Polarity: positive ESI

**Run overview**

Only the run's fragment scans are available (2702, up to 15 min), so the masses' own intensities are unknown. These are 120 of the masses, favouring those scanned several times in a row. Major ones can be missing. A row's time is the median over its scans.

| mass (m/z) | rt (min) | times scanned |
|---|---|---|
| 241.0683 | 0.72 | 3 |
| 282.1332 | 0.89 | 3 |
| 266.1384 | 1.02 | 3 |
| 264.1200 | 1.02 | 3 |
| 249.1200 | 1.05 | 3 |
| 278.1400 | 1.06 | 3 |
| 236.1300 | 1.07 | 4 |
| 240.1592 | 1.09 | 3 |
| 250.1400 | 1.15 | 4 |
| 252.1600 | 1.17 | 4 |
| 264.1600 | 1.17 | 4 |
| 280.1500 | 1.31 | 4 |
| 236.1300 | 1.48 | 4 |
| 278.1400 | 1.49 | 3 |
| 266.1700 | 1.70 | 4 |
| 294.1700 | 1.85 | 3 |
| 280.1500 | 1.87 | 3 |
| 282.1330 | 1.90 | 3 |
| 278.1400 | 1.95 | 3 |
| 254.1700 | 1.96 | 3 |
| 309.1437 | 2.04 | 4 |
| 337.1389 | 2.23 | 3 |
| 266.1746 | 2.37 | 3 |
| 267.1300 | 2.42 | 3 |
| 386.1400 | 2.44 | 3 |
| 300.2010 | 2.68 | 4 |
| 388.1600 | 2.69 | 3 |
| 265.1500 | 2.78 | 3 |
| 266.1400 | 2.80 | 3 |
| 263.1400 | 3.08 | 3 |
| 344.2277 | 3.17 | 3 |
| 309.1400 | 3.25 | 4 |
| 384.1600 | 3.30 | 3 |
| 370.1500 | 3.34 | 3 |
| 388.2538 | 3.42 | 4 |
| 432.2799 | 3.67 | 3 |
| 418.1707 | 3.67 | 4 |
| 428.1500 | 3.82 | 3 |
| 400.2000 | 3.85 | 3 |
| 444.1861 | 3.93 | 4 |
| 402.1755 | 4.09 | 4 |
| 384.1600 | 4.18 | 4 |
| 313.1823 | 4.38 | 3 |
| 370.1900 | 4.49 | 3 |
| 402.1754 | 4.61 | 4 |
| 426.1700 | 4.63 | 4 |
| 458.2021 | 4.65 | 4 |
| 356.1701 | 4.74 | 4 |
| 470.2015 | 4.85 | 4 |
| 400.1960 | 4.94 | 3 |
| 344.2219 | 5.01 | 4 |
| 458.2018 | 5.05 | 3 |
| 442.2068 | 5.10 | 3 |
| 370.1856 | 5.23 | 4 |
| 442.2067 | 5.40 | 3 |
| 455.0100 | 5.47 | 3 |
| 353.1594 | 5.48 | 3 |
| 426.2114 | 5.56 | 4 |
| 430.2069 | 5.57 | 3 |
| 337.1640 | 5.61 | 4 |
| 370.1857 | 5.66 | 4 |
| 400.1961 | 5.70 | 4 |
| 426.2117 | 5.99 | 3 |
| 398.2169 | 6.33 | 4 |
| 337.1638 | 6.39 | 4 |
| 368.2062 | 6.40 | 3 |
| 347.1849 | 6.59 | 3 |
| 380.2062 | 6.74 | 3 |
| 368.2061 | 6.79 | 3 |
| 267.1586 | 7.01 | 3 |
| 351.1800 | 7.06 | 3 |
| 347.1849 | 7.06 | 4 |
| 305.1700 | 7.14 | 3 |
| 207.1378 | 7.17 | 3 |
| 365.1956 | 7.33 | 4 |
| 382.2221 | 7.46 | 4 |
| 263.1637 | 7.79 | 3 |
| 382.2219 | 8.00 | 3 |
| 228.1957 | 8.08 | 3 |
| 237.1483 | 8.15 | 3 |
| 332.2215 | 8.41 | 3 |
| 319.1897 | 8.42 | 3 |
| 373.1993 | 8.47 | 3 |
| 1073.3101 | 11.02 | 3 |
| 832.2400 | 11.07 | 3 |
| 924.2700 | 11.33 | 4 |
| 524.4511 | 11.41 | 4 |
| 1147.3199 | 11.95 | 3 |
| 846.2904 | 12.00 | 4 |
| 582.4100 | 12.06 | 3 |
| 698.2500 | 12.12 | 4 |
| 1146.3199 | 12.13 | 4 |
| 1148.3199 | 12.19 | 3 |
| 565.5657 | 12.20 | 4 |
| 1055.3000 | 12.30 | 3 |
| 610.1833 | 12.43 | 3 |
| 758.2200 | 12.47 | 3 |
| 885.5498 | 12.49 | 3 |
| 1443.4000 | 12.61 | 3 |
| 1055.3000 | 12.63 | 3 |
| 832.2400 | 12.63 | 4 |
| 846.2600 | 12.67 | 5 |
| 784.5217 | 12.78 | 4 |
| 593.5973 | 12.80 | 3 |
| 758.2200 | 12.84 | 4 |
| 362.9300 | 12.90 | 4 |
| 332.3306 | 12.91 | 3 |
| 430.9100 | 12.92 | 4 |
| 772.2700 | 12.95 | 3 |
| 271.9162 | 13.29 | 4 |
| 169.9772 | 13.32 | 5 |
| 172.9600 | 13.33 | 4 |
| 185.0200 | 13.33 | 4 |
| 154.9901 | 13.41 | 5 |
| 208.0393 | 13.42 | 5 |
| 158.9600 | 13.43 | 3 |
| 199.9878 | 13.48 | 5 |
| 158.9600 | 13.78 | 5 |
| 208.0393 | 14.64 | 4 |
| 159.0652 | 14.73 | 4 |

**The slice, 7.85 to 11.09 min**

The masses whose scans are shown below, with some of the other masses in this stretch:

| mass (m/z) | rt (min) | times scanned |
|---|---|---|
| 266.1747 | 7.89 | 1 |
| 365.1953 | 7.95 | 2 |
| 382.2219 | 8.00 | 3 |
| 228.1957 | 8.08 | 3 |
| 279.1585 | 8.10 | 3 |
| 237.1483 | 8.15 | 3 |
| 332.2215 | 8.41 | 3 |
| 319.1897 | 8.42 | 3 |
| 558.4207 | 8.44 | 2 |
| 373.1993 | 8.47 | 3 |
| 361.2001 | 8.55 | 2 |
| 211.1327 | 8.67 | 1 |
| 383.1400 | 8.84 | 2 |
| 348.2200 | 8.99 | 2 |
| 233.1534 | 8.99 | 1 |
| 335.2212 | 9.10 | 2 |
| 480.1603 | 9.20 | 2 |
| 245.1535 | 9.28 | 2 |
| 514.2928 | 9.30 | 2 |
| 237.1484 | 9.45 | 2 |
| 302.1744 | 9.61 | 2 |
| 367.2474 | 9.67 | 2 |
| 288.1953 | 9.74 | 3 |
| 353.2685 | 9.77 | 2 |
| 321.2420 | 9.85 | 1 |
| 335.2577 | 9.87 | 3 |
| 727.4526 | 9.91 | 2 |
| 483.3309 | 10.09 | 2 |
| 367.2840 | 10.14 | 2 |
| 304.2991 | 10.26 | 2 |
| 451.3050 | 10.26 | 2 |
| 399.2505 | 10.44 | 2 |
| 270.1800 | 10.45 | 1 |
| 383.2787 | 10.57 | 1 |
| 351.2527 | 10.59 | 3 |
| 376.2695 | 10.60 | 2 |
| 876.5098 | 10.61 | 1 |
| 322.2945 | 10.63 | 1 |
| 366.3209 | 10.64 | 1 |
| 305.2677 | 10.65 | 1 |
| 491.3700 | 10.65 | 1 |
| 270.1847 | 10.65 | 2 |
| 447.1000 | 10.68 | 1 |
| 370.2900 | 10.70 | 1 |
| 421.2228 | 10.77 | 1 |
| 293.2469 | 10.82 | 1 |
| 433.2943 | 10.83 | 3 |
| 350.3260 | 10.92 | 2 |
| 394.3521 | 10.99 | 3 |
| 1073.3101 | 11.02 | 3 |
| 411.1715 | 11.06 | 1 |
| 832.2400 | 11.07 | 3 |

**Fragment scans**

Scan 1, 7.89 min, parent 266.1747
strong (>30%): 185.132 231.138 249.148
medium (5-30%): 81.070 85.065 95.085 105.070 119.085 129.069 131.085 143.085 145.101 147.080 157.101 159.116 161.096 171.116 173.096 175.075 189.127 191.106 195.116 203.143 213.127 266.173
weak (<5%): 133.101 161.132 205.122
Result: Neutral formula C15H20O3 ([M+NH4]+); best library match parthenolide, SMILES C=C1C(=O)OC2C1CCC(C)=CCCC1(C)OC21.
Peak assignments: m/z 81.070 C6H9+; m/z 95.085 C7H11+; m/z 105.070 C8H9+; m/z 119.085 C9H11+; m/z 129.069 C10H9+; m/z 131.085 C10H11+; m/z 143.085 C11H11+; m/z 147.080 C10H11O+; m/z 157.101 C12H13+; m/z 159.116 C12H15+; m/z 161.096 C11H13O+; m/z 161.132 C12H17+; m/z 171.116 C13H15+; m/z 173.096 C12H13O+; m/z 185.132 C14H17+; m/z 189.127 C13H17O+ (C2H7NO2 lost); m/z 195.116 C15H15+; m/z 203.143 C14H19O+ (CH5NO2 lost); m/z 213.127 C15H17O+ (2 H2O + NH3 lost); m/z 231.138 C15H19O2+ (H2O + NH3 lost); m/z 249.148 C15H21O3+ (NH3 lost); m/z 266.173 C15H24NO3+ (precursor)

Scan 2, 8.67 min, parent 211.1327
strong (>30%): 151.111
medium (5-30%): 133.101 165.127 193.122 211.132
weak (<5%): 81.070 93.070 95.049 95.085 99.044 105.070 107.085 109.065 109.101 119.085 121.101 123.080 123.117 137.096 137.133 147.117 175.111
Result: [M+H]+ of C12H18O3. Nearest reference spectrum Jasmonic acid, CCC=CCC1C(=O)CCC1CC(=O)O; the fit is partial, so an isomer is as likely.
Peak assignments: m/z 81.070 C6H9+; m/z 93.070 C7H9+; m/z 95.049 C6H7O+; m/z 95.085 C7H11+; m/z 105.070 C8H9+; m/z 107.085 C8H11+; m/z 109.065 C7H9O+; m/z 109.101 C8H13+; m/z 119.085 C9H11+ (C3H8O3 lost); m/z 123.117 C9H15+ (C3H4O3 lost); m/z 147.117 C11H15+ (CH2O2 + H2O lost); m/z 151.111 C10H15O+ (C2H4O2 lost); m/z 165.127 C11H17O+ (CH2O2 lost); m/z 175.111 C12H15O+ (2 H2O lost); m/z 193.122 C12H17O2+ (H2O lost); m/z 211.132 C12H19O3+ (precursor)

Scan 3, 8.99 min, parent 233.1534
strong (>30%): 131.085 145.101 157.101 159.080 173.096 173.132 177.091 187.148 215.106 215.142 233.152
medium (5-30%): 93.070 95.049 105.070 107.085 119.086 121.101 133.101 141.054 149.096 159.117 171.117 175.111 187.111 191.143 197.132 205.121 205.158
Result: C15H20O2, [M+H]+: 8a-methyl-3,5-dimethylidene-dodecahydronaphtho[2,3-b]furan-2-one or an isomer (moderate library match). C=C1C(=O)OC2CC3(C)CCCC(=C)C3CC12 The isomer Atractylenolide II (C=C1CCCC2(C)CC3OC(=O)C(C)=C3CC12) fits about as well.
Peak assignments: m/z 93.070 C7H9+; m/z 105.070 C8H9+; m/z 107.085 C8H11+; m/z 119.086 C9H11+; m/z 131.085 C10H11+; m/z 157.101 C12H13+ (C3H8O2 lost); m/z 159.080 C11H11O+ (C4H10O lost); m/z 159.117 C12H15+ (C3H6O2 lost); m/z 173.096 C12H13O+ (C3H8O lost); m/z 173.132 C13H17+ (C2H4O2 lost); m/z 175.111 C12H15O+ (C3H6O lost); m/z 177.091 C11H13O2+ (C4H8 lost); m/z 187.111 C13H15O+ (C2H6O lost); m/z 187.148 C14H19+ (CH2O2 lost); m/z 197.132 C15H17+ (2 H2O lost); m/z 205.158 C14H21O+ (CO lost); m/z 215.142 C15H19O+ (H2O lost); m/z 233.152 C15H21O2+ (precursor)

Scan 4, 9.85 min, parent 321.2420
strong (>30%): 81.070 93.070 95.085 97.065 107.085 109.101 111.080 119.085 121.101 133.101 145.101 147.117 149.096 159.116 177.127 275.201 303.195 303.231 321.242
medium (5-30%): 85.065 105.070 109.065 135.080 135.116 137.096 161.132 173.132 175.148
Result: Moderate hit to 6-Oxocativic acid, CC1=CC(=O)C2C(C)(C)CCCC2(C)C1CCC(C)CC(=O)O; C20H32O3 as [M+H]+. The formula is firmer than the structure. The spectrum does not separate it from CC1=C(CCC(C)CC(=O)O)C2(C)CCCC(C)(C)C2C(=O)C1.
Peak assignments: m/z 81.070 C6H9+; m/z 93.070 C7H9+; m/z 95.085 C7H11+; m/z 97.065 C6H9O+; m/z 105.070 C8H9+; m/z 107.085 C8H11+; m/z 109.065 C7H9O+; m/z 109.101 C8H13+; m/z 119.085 C9H11+; m/z 135.080 C9H11O+; m/z 135.116 C10H15+; m/z 137.096 C9H13O+; m/z 147.117 C11H15+; m/z 149.096 C10H13O+; m/z 159.116 C12H15+; m/z 161.132 C12H17+; m/z 173.132 C13H17+; m/z 175.148 C13H19+; m/z 177.127 C12H17O+; m/z 303.231 C20H31O2+ (H2O lost); m/z 321.242 C20H33O3+ (precursor)

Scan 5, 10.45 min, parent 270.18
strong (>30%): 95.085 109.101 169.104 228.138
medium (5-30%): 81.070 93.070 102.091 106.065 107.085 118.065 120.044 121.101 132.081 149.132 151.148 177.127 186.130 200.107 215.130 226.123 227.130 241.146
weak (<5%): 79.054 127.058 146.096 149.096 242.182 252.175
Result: By mass alone: 109.101 C8H13+, 107.085 C8H11+, 106.065 C7H8N+, 102.091 C5H12NO+, 95.085 C7H11+, 93.070 C7H9+, 81.070 C6H9+.

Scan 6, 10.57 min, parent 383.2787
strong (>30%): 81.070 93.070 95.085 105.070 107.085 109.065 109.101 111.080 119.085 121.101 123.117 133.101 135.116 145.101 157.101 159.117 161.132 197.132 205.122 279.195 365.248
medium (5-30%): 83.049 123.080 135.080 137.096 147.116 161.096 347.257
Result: By mass alone: 161.132 C12H17+, 159.117 C12H15+, 157.101 C12H13+, 147.116 C11H15+, 137.096 C9H13O+, 135.116 C10H15+, 135.080 C9H11O+, 123.117 C9H15+, 123.080 C8H11O+, 119.085 C9H11+, 111.080 C7H11O+, 109.101 C8H13+, 109.065 C7H9O+, 107.085 C8H11+, 105.070 C8H9+, 95.085 C7H11+, 93.070 C7H9+, 83.049 C5H7O+, 81.070 C6H9+.

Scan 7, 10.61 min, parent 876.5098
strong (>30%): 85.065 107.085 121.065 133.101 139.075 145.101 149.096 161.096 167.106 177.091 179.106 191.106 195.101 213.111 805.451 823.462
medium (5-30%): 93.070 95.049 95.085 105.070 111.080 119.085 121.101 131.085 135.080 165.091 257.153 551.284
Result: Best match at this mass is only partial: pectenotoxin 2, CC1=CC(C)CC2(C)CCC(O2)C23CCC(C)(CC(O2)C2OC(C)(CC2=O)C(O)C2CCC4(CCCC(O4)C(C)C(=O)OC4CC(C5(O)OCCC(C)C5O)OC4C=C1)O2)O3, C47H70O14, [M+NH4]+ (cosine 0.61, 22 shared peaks). By mass alone: 149.096 C10H13O+, 135.080 C9H11O+, 131.085 C10H11+, 121.065 C8H9O+, 119.085 C9H11+, 111.080 C7H11O+, 107.085 C8H11+, 105.070 C8H9+, 95.085 C7H11+, 95.049 C6H7O+, 93.070 C7H9+, 85.065 C5H9O+.

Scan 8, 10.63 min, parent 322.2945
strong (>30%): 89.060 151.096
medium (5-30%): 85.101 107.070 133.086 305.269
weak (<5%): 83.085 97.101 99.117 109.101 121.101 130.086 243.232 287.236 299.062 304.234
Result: By mass alone: 151.096 C6H15O4+, 107.070 C4H11O3+, 89.060 C4H9O2+, 85.101 C6H13+. Often a marker: 89.060 (polyethylene glycol unit); isomers are possible.

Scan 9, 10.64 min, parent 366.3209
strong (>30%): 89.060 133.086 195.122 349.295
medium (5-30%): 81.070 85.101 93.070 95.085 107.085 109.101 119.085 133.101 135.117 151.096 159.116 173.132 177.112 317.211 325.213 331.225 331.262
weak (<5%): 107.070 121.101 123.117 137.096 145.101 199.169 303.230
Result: By mass alone: 159.116 C12H15+, 135.117 C10H15+, 119.085 C9H11+, 109.101 C8H13+, 107.085 C8H11+, 95.085 C7H11+, 93.070 C7H9+, 89.060 C4H9O2+, 85.101 C6H13+, 81.070 C6H9+. Often a marker: 89.060 (polyethylene glycol unit); isomers are possible.

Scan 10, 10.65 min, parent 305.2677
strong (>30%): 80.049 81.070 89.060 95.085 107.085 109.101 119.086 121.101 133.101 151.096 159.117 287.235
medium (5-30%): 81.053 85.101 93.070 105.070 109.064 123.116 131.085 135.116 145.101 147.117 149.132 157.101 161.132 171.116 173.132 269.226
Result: By mass alone: 151.096 C6H15O4+, 105.070 C8H9+, 95.085 C7H11+, 93.070 C7H9+, 89.060 C4H9O2+, 85.101 C6H13+, 81.070 C6H9+, 80.049 C5H6N+. Often a marker: 89.060 (polyethylene glycol unit); isomers are possible.

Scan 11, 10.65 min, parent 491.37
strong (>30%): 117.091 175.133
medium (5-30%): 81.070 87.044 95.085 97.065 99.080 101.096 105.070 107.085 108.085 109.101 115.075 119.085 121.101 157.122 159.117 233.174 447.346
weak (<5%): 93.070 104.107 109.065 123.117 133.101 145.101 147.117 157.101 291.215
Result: By mass alone: 159.117 C12H15+, 157.122 C9H17O2+, 119.085 C9H11+, 117.091 C6H13O2+, 115.075 C6H11O2+, 109.101 C8H13+, 107.085 C8H11+, 105.070 C8H9+, 101.096 C6H13O+, 99.080 C6H11O+, 97.065 C6H9O+, 95.085 C7H11+, 87.044 C4H7O2+, 81.070 C6H9+.

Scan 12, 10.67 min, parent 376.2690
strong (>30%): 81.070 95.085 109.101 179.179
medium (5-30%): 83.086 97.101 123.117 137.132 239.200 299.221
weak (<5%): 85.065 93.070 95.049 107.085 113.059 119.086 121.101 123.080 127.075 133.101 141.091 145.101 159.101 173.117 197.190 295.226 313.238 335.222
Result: By mass alone: 137.132 C10H17+, 123.117 C9H15+, 109.101 C8H13+, 97.101 C7H13+, 95.085 C7H11+, 83.086 C6H11+, 81.070 C6H9+.

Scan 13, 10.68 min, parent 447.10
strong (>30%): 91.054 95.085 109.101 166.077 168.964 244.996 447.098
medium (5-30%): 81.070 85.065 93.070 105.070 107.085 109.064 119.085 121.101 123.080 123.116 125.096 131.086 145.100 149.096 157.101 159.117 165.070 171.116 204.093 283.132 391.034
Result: By mass alone: 171.116 C13H15+, 159.117 C12H15+, 157.101 C12H13+, 149.096 C10H13O+, 131.086 C10H11+, 125.096 C8H13O+, 123.116 C9H15+, 123.080 C8H11O+, 119.085 C9H11+, 109.101 C8H13+, 109.064 C7H9O+, 107.085 C8H11+, 105.070 C8H9+, 95.085 C7H11+, 93.070 C7H9+, 91.054 C7H7+, 85.065 C5H9O+, 81.070 C6H9+. Often a marker: 91.054 (benzyl or tropylium); isomers are possible.

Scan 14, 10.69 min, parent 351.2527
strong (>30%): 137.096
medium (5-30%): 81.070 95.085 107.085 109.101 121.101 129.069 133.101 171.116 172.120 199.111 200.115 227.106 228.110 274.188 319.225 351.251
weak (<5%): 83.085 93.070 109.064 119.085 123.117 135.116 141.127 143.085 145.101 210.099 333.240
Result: By mass alone: 137.096 C9H13O+, 129.069 C10H9+, 109.101 C8H13+, 107.085 C8H11+, 95.085 C7H11+, 81.070 C6H9+.

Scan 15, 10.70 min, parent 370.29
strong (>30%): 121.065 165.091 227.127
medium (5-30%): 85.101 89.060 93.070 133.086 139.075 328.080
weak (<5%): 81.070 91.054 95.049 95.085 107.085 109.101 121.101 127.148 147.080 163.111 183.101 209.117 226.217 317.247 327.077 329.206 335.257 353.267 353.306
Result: By mass alone: 121.065 C8H9O+, 93.070 C7H9+, 89.060 C4H9O2+, 85.101 C6H13+. Often a marker: 89.060 (polyethylene glycol unit); isomers are possible.

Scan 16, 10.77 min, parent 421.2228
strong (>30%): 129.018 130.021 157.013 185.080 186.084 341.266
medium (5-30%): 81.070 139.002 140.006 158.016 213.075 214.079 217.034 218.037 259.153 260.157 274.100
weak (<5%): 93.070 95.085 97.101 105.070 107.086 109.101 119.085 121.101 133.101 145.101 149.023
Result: By mass alone: 157.013 C6H5O5+, 129.018 C5H5O4+, 81.070 C6H9+.

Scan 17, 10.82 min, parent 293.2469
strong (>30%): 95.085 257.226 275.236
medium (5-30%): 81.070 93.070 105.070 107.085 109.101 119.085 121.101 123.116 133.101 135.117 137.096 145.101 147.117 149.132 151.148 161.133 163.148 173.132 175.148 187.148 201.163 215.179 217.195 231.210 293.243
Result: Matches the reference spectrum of Androstane-3,17-diol. Formula C19H32O2, ion [M+H]+, structure CC12CCC3C(CCC4CC(O)CCC43C)C1CCC2O.
Peak assignments: m/z 81.070 C6H9+; m/z 93.070 C7H9+; m/z 95.085 C7H11+; m/z 105.070 C8H9+; m/z 107.085 C8H11+; m/z 109.101 C8H13+; m/z 119.085 C9H11+; m/z 123.116 C9H15+; m/z 135.117 C10H15+; m/z 137.096 C9H13O+; m/z 147.117 C11H15+; m/z 149.132 C11H17+; m/z 151.148 C11H19+; m/z 161.133 C12H17+; m/z 175.148 C13H19+; m/z 217.195 C16H25+ (C3H8O2 lost); m/z 231.210 C17H27+ (C2H6O2 lost); m/z 257.226 C19H29+ (2 H2O lost); m/z 275.236 C19H31O+ (H2O lost)

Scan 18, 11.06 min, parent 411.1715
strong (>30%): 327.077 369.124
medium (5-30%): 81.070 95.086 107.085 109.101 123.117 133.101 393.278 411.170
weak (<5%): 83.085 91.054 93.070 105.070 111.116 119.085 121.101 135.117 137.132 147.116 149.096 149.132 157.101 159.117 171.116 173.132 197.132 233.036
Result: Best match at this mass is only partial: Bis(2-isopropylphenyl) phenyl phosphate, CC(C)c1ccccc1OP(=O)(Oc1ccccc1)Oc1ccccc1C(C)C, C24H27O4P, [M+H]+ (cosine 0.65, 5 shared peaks). By mass alone: 123.117 C9H15+, 109.101 C8H13+, 107.085 C8H11+, 95.086 C7H11+, 81.070 C6H9+.

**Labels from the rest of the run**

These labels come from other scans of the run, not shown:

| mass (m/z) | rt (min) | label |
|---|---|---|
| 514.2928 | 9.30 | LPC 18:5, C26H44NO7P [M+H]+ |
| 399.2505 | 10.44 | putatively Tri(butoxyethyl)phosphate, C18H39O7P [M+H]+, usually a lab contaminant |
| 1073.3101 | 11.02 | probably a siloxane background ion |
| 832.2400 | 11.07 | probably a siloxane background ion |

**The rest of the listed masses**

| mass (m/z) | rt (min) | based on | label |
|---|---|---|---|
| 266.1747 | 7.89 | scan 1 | putatively parthenolide, C15H20O3 [M+NH4]+ |
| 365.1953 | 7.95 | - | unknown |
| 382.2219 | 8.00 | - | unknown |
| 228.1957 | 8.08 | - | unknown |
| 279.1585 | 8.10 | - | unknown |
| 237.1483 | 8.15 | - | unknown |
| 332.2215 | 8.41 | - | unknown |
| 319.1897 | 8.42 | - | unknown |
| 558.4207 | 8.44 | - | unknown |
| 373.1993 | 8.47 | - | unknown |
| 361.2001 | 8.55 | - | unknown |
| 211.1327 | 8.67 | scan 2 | tentatively Jasmonic acid or an isomer, C12H18O3 [M+H]+ |
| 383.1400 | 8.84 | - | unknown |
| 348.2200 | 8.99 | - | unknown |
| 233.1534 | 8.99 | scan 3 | tentatively 8a-methyl-3,5-dimethylidene-dodecahydronaphtho[2,3-b]furan-2-one or an isomer, C15H20O2 [M+H]+ |
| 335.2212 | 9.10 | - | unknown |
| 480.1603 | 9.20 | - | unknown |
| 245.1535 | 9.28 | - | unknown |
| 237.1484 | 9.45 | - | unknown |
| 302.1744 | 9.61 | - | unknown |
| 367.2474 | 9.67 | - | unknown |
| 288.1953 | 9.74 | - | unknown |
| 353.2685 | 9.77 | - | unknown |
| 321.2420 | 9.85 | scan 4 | tentatively 6-Oxocativic acid or an isomer, C20H32O3 [M+H]+ |
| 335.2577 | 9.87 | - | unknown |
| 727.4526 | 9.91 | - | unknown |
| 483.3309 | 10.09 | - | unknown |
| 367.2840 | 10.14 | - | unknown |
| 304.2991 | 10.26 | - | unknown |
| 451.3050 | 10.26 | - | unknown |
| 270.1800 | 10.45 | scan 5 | unknown |
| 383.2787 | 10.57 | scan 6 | unknown |
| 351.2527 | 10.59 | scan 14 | unknown |
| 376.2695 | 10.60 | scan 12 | unknown |
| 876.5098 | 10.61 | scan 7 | unknown |
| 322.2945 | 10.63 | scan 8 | unknown |
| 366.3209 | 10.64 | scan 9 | unknown |
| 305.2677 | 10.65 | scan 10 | unknown |
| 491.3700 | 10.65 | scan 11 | unknown |
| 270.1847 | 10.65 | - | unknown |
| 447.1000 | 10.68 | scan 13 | unknown |
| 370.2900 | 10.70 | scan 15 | unknown |
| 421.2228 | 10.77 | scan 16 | unknown |
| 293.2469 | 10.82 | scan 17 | putatively Androstane-3,17-diol, C19H32O2 [M+H]+ |
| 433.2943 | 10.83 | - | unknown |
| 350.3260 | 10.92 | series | probably an ethoxylated polymer, one of a series 44.026 Da apart in neutral mass |
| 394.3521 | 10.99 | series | probably an ethoxylated polymer, one of a series 44.026 Da apart in neutral mass |
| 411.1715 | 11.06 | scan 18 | unknown |